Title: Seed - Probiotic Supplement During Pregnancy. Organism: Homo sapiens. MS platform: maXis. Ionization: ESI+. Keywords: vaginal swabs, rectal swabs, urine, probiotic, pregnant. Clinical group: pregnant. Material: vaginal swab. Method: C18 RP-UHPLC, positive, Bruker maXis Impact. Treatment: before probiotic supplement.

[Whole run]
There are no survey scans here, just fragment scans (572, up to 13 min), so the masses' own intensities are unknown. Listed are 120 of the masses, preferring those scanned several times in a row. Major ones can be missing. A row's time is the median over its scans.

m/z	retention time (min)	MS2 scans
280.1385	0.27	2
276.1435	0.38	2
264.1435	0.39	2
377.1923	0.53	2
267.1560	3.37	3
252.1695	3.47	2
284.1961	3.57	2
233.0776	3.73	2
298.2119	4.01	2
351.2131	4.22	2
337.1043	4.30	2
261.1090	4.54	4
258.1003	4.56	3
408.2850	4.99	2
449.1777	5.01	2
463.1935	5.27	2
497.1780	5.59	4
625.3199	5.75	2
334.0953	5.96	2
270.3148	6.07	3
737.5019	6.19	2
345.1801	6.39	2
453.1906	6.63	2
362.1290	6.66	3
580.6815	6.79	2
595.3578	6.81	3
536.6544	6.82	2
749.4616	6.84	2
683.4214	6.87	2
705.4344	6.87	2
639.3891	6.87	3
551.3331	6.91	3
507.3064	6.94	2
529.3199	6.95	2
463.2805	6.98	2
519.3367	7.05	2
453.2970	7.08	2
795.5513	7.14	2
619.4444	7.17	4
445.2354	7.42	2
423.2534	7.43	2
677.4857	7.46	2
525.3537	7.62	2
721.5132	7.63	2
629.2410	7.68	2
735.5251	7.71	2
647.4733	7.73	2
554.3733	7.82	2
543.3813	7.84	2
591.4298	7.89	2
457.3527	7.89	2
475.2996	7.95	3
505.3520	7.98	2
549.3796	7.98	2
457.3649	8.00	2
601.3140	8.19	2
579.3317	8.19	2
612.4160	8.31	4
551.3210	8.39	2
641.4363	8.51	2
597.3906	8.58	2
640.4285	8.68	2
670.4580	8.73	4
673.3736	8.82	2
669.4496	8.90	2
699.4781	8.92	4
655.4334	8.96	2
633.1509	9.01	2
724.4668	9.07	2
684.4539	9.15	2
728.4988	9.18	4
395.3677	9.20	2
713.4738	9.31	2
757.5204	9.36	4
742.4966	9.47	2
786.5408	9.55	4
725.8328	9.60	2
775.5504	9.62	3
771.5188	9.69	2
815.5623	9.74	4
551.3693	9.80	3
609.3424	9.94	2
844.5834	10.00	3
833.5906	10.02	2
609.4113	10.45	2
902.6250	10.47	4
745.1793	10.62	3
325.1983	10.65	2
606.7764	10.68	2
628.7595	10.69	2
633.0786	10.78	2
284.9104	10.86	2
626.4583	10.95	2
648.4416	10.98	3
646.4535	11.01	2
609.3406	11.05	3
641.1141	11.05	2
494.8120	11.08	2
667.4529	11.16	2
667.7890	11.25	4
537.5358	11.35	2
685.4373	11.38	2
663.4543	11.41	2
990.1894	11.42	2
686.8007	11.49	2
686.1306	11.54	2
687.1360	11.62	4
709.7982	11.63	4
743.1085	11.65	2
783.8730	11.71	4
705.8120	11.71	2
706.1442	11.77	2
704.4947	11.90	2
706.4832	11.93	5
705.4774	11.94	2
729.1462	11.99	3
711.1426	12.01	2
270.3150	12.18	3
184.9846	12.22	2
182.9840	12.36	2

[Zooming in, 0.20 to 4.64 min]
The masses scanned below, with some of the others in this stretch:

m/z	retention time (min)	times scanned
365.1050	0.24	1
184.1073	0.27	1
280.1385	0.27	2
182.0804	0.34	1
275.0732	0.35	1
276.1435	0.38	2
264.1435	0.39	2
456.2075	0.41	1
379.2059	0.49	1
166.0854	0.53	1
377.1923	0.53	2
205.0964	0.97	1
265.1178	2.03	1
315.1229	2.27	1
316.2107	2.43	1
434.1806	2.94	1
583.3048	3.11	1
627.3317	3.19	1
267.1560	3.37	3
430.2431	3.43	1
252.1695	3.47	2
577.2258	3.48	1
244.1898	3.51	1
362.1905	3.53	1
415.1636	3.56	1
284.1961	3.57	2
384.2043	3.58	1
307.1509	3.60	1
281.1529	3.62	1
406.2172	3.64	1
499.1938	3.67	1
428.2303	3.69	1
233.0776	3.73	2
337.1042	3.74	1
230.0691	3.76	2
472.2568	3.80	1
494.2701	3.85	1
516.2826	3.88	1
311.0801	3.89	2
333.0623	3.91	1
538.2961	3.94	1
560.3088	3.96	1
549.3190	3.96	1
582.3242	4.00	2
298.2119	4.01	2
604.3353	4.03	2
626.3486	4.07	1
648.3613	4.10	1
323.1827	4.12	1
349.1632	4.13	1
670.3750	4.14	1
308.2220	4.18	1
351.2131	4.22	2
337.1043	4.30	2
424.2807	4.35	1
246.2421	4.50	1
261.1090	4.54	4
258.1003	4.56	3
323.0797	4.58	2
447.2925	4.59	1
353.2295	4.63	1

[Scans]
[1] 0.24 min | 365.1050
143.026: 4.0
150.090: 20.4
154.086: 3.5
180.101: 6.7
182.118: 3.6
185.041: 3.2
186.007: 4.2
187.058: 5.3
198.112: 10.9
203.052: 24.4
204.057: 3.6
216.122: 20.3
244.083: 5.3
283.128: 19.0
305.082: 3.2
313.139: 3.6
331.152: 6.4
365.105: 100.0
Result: The ion is C12H22NaO11+. This scan alone may not settle the call.

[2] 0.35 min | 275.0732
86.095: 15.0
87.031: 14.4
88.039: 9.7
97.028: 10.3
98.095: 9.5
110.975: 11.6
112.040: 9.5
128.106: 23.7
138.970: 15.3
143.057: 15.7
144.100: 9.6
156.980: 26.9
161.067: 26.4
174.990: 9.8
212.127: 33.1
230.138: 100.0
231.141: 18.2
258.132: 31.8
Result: Fragments with one fitting formula: 88.039 C3H6NO2+. Formula: undetermined. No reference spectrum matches.

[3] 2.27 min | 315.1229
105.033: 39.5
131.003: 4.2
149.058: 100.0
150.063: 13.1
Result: Best ion formula, uncertain: C18H19O5+. This scan alone may not settle the call. Much of the strong signal is not assigned to this ion.

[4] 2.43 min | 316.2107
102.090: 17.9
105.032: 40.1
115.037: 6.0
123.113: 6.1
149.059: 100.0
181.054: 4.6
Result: Tentatively the lipid CAR 9:1;O (C16H29NO5, [M+H]+). This scan alone may not settle the call. Confidence 0.62.
Annotated peaks:
102.090 C5H12NO+
105.032 C7H5O+
149.059 C9H9O2+

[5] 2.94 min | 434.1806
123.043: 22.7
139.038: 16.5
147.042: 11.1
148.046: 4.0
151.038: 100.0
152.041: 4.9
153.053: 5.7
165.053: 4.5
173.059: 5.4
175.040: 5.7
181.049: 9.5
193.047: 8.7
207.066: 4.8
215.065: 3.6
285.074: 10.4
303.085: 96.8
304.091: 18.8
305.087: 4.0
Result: Best ion formula, uncertain: C22H28NO8+. Confidence 0.66.
Annotated peaks:
123.043 C7H7O2+
139.038 C7H7O3+
147.042 C9H7O2+
151.038 C8H7O3+
153.053 C8H9O3+
165.053 C9H9O3+
173.059 C11H9O2+
175.040 C10H7O3+
181.049 C9H9O4+
207.066 C11H11O4+
285.074 C16H13O5+ loss of C6H15NO3
303.085 C16H15O6+ loss of C6H13NO2

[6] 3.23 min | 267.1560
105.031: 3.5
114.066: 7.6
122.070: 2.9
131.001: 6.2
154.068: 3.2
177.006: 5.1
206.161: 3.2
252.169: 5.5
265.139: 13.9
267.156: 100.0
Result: The ion is C13H24NaO4+. This scan alone may not settle the call.

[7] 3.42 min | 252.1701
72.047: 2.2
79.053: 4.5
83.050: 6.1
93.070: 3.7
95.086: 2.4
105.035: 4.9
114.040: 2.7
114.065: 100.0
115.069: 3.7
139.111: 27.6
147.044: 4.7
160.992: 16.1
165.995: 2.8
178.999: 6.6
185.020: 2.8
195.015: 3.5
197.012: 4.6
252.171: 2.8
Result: Tentative formulas, best first: C13H22N3O2+ 0.30. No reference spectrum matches.

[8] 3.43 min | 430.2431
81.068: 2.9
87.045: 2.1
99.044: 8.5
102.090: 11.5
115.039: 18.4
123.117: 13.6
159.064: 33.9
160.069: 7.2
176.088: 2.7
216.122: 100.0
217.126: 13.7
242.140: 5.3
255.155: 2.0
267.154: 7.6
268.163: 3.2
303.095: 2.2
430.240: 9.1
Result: [M+H]+ of C21H35NO8, probably COC(=O)CCC(=O)OCCN1C(C)(C)CC(OC(=O)CCC(=O)OC)CC1(C)C. Confidence 0.78. Class: Carboxylic acids and derivatives.
Candidates for C21H35NO8 [M+H]+, with the chance of each:
78% COC(=O)CCC(=O)OCCN1C(C)(C)CC(OC(=O)CCC(=O)OC)CC1(C)C
22% not listed
Annotated peaks:
99.044 C5H7O2+
102.090 C5H12NO+
115.039 C5H7O3+
123.117 C9H15+
159.064 C7H11O4+
216.122 C10H18NO4+
242.140 C12H20NO4+ loss of C9H16O4
430.240 C21H36NO8+ precursor

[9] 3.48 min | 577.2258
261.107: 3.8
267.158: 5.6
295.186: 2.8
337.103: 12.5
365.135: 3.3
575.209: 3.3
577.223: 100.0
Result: Tentative formulas, best first: C22H42O15P+ 0.18; C24H37N2O14+ 0.11. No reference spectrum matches.

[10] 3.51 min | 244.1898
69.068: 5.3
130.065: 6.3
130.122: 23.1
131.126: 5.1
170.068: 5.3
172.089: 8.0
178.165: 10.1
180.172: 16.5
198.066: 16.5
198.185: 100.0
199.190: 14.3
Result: Likely formula C13H25NO3 ([M+H]+, ion C13H26NO3+). Confidence 0.84. Class: Carboxylic acids and derivatives. This scan alone may not settle the call.
Annotated peaks:
130.122 C7H16NO+ loss of C6H10O2
198.185 C12H24NO+ loss of CH2O2

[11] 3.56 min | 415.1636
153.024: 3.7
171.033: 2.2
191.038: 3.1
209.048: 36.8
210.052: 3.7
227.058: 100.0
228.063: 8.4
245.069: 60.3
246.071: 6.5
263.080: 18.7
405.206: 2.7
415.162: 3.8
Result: Reads as metal adduct ion. This scan alone may not settle the call. Confidence 0.77.

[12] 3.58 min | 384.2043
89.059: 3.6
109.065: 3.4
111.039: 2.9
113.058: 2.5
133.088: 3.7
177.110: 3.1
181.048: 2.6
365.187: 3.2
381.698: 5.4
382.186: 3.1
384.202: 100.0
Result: Best ion formula, uncertain: C19H30NO7+. The call may need more than this one scan. Confidence 0.52.
Annotated peaks:
89.059 C4H9O2+
109.065 C7H9O+
133.088 C6H13O3+
177.110 C8H17O4+
181.048 C9H9O4+
384.202 C19H30NO7+ precursor

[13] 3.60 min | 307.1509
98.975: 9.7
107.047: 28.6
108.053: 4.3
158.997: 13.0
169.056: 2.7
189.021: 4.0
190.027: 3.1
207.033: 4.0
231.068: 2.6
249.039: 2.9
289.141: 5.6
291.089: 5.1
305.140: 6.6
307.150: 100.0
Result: Best ion formula, uncertain: C15H24NaO5+. This scan alone may not settle the call.

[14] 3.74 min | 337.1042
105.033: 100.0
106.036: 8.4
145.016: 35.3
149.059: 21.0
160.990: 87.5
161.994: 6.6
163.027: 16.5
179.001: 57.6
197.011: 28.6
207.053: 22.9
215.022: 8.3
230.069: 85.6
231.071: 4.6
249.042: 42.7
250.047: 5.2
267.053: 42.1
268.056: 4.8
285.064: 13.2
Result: Best ion formula, uncertain: C18H18NaO5+. The call may need more than this one scan. Much of the strong signal is not assigned to this ion.

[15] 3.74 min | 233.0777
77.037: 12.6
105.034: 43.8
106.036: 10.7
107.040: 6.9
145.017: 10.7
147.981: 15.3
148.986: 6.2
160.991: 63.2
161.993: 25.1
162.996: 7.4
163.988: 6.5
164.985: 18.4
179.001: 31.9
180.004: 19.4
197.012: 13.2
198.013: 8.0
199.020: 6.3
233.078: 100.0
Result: The ion is C11H14NaO4+. Much of the strong signal is not assigned to this ion.

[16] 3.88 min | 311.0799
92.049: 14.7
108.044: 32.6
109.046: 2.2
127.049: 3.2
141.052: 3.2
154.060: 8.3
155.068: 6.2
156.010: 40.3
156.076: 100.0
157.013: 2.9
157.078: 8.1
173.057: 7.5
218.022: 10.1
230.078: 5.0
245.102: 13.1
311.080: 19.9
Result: [M+H]+ of C12H14N4O4S, probably Sulfadimethoxine, COc1cc(NS(=O)(=O)c2ccc(N)cc2)nc(OC)n1. Confidence 0.79. Class: Benzene and substituted derivatives.
Candidates for C12H14N4O4S [M+H]+, with the chance of each:
79% Sulfadimethoxine, COc1cc(NS(=O)(=O)c2ccc(N)cc2)nc(OC)n1
9% sulphamoprine, COc1cc(OC)nc(NS(=O)(=O)c2ccc(N)cc2)n1
5% Sulfadoxine, COc1ncnc(NS(=O)(=O)c2ccc(N)cc2)c1OC
7% not listed
Annotated peaks:
92.049 C6H6N+
108.044 C6H6NO+
154.060 C6H8N3O2+ loss of C6H7NO2S
156.076 C6H10N3O2+ loss of C6H5NO2S
173.057 C6H9N2O4+ loss of C6H6N2S
245.102 C12H13N4O2+ loss of H2O2S
311.080 C12H15N4O4S+ precursor

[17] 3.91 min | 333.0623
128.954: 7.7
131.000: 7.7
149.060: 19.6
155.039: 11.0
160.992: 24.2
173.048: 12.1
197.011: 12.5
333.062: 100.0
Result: Comes out with scan 16, and the two masses fit one molecule, C12H14N4O4S, as [M+H]+ there and [M+Na]+ here. [M+Na]+ of C12H14N4O4S, probably Sulfadimethoxine, COc1cc(NS(=O)(=O)c2ccc(N)cc2)nc(OC)n1. Confidence 0.74. Class: Benzene and substituted derivatives. This ion alone may not settle the call.
Annotated peaks:
149.060 C9H9O2+ loss of C3H5N4NaO2S
333.062 C12H14N4NaO4S+ precursor

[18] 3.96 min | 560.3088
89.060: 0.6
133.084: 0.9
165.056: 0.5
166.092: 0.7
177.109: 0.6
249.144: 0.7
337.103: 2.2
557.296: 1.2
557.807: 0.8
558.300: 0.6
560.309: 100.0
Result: Best ion formula, uncertain: C27H46NO11+. This scan alone may not settle the call.

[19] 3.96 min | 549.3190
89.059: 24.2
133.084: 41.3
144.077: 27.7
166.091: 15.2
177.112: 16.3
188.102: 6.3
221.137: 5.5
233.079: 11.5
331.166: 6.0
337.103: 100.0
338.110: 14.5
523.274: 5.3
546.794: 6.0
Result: Best ion formula, uncertain: C23H49O14+. This scan alone may not settle the call. Much of the strong signal is not assigned to this ion.

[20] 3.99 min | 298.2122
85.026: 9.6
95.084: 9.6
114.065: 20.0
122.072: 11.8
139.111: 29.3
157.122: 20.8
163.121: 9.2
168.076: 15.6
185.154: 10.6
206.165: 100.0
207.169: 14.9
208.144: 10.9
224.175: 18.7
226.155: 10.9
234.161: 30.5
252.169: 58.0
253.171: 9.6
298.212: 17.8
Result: Likely formula C15H27N3O3 ([M+H]+, ion C15H28N3O3+). Confidence 0.76.
Annotated peaks:
95.084 C7H11+
114.065 C4H8N3O+ loss of C11H20O2
122.072 C6H8N3+ loss of C9H20O3
157.122 C9H17O2+ loss of C6H11N3O
168.076 C7H10N3O2+ loss of C8H18O
185.154 C11H21O2+ loss of C4H7N3O
206.165 C12H20N3+ loss of C3H8O3
208.144 C11H18N3O+ loss of C4H10O2
224.175 C12H22N3O+ loss of C3H6O2
226.155 C11H20N3O2+ loss of C4H8O
234.161 C13H20N3O+
252.169 C13H22N3O2+ loss of C2H6O
298.212 C15H28N3O3+ precursor

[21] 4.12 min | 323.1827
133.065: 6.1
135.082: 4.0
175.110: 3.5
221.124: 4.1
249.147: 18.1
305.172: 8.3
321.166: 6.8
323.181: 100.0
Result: Best ion formula, uncertain: C16H28NaO5+. This scan alone may not settle the call. Confidence 0.75.
Annotated peaks:
133.065 C9H9O+
135.082 C9H11O+
305.172 C16H26NaO4+ loss of H2O
323.181 C16H28NaO5+ precursor

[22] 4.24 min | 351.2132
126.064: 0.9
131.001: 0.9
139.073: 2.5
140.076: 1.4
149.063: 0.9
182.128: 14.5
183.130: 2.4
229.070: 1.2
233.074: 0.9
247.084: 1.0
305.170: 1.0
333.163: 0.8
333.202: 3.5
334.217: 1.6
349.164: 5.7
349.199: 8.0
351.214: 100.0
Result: Best ion formula, uncertain: C18H32NaO5+. This scan alone may not settle the call. Confidence 0.70.
Candidates for C18H32O5 [M+Na]+, with the chance of each:
19% Aspicilin, CC1CCCCCCCCCCC(O)C(O)C(O)C=CC(=O)O1
81% not listed
Annotated peaks:
139.073 C6H12NaO2+
305.170 C16H26NaO4+ loss of C2H6O
333.202 C18H30NaO4+ loss of H2O
351.214 C18H32NaO5+ precursor

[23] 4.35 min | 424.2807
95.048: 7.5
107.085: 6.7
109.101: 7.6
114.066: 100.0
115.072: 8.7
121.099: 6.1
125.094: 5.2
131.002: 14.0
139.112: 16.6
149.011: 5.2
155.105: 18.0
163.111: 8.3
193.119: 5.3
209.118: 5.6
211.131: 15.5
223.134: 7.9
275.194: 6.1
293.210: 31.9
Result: Tentative formulas, best first: C22H38N3O5+ 0.19. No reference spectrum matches.

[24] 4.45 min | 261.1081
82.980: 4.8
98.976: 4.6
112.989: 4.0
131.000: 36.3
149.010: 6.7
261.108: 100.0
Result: The ion is C13H18NaO4+. This ion alone may not settle the call.

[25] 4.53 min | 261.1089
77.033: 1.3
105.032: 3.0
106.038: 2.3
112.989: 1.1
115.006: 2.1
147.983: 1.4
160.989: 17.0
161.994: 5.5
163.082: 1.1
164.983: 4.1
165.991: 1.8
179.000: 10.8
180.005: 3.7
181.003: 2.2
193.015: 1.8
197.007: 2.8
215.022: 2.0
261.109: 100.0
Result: Reads as calcium adduct ion (CaC10H23NO2S+). Confidence 0.59.

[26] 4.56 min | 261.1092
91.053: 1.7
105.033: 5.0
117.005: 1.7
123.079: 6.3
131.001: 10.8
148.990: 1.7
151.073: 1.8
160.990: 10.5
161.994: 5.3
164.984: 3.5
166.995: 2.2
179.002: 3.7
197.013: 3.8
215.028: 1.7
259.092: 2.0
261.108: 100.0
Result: The ion is C13H18NaO4+. This ion alone may not settle the call.

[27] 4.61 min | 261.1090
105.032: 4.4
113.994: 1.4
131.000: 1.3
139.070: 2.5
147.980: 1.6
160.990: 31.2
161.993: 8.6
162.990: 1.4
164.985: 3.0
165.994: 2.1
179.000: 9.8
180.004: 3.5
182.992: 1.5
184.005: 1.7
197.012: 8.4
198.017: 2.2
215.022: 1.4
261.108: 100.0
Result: Reads as calcium adduct ion (CaC10H23NO2S+). Confidence 0.59.

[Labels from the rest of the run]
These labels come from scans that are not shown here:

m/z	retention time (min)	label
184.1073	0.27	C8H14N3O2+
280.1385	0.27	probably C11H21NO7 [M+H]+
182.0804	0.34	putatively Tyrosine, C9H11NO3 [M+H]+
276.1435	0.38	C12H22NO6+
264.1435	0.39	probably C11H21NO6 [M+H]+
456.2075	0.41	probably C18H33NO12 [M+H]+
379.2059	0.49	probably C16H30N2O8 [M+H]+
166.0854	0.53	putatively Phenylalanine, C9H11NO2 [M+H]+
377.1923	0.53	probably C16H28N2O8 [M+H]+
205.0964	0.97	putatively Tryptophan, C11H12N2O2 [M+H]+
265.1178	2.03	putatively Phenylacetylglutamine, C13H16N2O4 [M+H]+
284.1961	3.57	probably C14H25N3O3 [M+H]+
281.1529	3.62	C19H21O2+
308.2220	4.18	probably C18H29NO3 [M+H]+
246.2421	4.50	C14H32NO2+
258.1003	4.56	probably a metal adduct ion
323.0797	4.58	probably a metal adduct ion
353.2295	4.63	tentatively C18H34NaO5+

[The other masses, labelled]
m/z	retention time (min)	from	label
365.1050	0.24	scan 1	probably C12H22NaO11+
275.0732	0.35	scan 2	not assigned
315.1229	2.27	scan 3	tentatively C18H19O5+ (the spectrum may be mixed)
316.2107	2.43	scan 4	tentatively CAR 9:1;O, C16H29NO5 [M+H]+
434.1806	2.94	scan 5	tentatively C22H28NO8+
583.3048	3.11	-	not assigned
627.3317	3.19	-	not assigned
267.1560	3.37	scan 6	probably C13H24NaO4+
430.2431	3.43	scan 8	likely COC(=O)CCC(=O)OCCN1C(C)(C)CC(OC(=O)CCC(=O)OC)CC1(C)C, C21H35NO8 [M+H]+, usually a lab contaminant
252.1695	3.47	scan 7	not assigned
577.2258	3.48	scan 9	not assigned
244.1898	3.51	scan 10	probably C13H25NO3 [M+H]+
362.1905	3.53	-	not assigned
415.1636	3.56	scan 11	probably a metal adduct ion
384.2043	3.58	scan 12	tentatively C19H30NO7+, in a PEG-type series, so probably a contaminant
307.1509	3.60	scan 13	tentatively C15H24NaO5+
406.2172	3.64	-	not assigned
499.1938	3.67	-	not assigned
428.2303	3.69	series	likely an ethoxylated polymer, one of a series with steps of C2H4O
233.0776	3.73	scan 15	probably C11H14NaO4+ (the spectrum may be mixed)
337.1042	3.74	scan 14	tentatively C18H18NaO5+ (the spectrum may be mixed)
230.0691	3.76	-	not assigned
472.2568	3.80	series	likely an ethoxylated polymer, one of a series with steps of C2H4O
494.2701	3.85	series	likely an ethoxylated polymer, one of a series with steps of C2H4O
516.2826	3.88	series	likely an ethoxylated polymer, one of a series with steps of C2H4O
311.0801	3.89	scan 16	likely Sulfadimethoxine, C12H14N4O4S [M+H]+, often an added standard
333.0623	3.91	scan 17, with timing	probably [M+Na]+ of the molecule that gives 311.0801 (likely Sulfadimethoxine), often an added standard
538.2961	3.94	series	likely an ethoxylated polymer, one of a series with steps of C2H4O
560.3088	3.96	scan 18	tentatively C27H46NO11+, in a PEG-type series, so probably a contaminant
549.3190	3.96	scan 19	tentatively C23H49O14+ (the spectrum may be mixed)
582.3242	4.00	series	likely an ethoxylated polymer, one of a series with steps of C2H4O
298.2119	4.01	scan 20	probably C15H27N3O3 [M+H]+
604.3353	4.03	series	likely an ethoxylated polymer, one of a series with steps of C2H4O
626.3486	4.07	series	likely an ethoxylated polymer, one of a series with steps of C2H4O
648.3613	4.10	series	likely an ethoxylated polymer, one of a series with steps of C2H4O
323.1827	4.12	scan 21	tentatively C16H28NaO5+
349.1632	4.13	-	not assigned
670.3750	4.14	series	likely an ethoxylated polymer, one of a series with steps of C2H4O
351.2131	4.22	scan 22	tentatively C18H32NaO5+
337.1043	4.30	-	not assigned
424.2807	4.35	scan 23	not assigned
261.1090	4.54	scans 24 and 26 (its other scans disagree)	probably C13H18NaO4+
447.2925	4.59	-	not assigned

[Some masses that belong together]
- At 3.89 min, 2 masses probably come from one molecule, likely Sulfadimethoxine (C12H14N4O4S), often an added standard: 311.0801 [M+H]+ and 333.0623 [M+Na]+.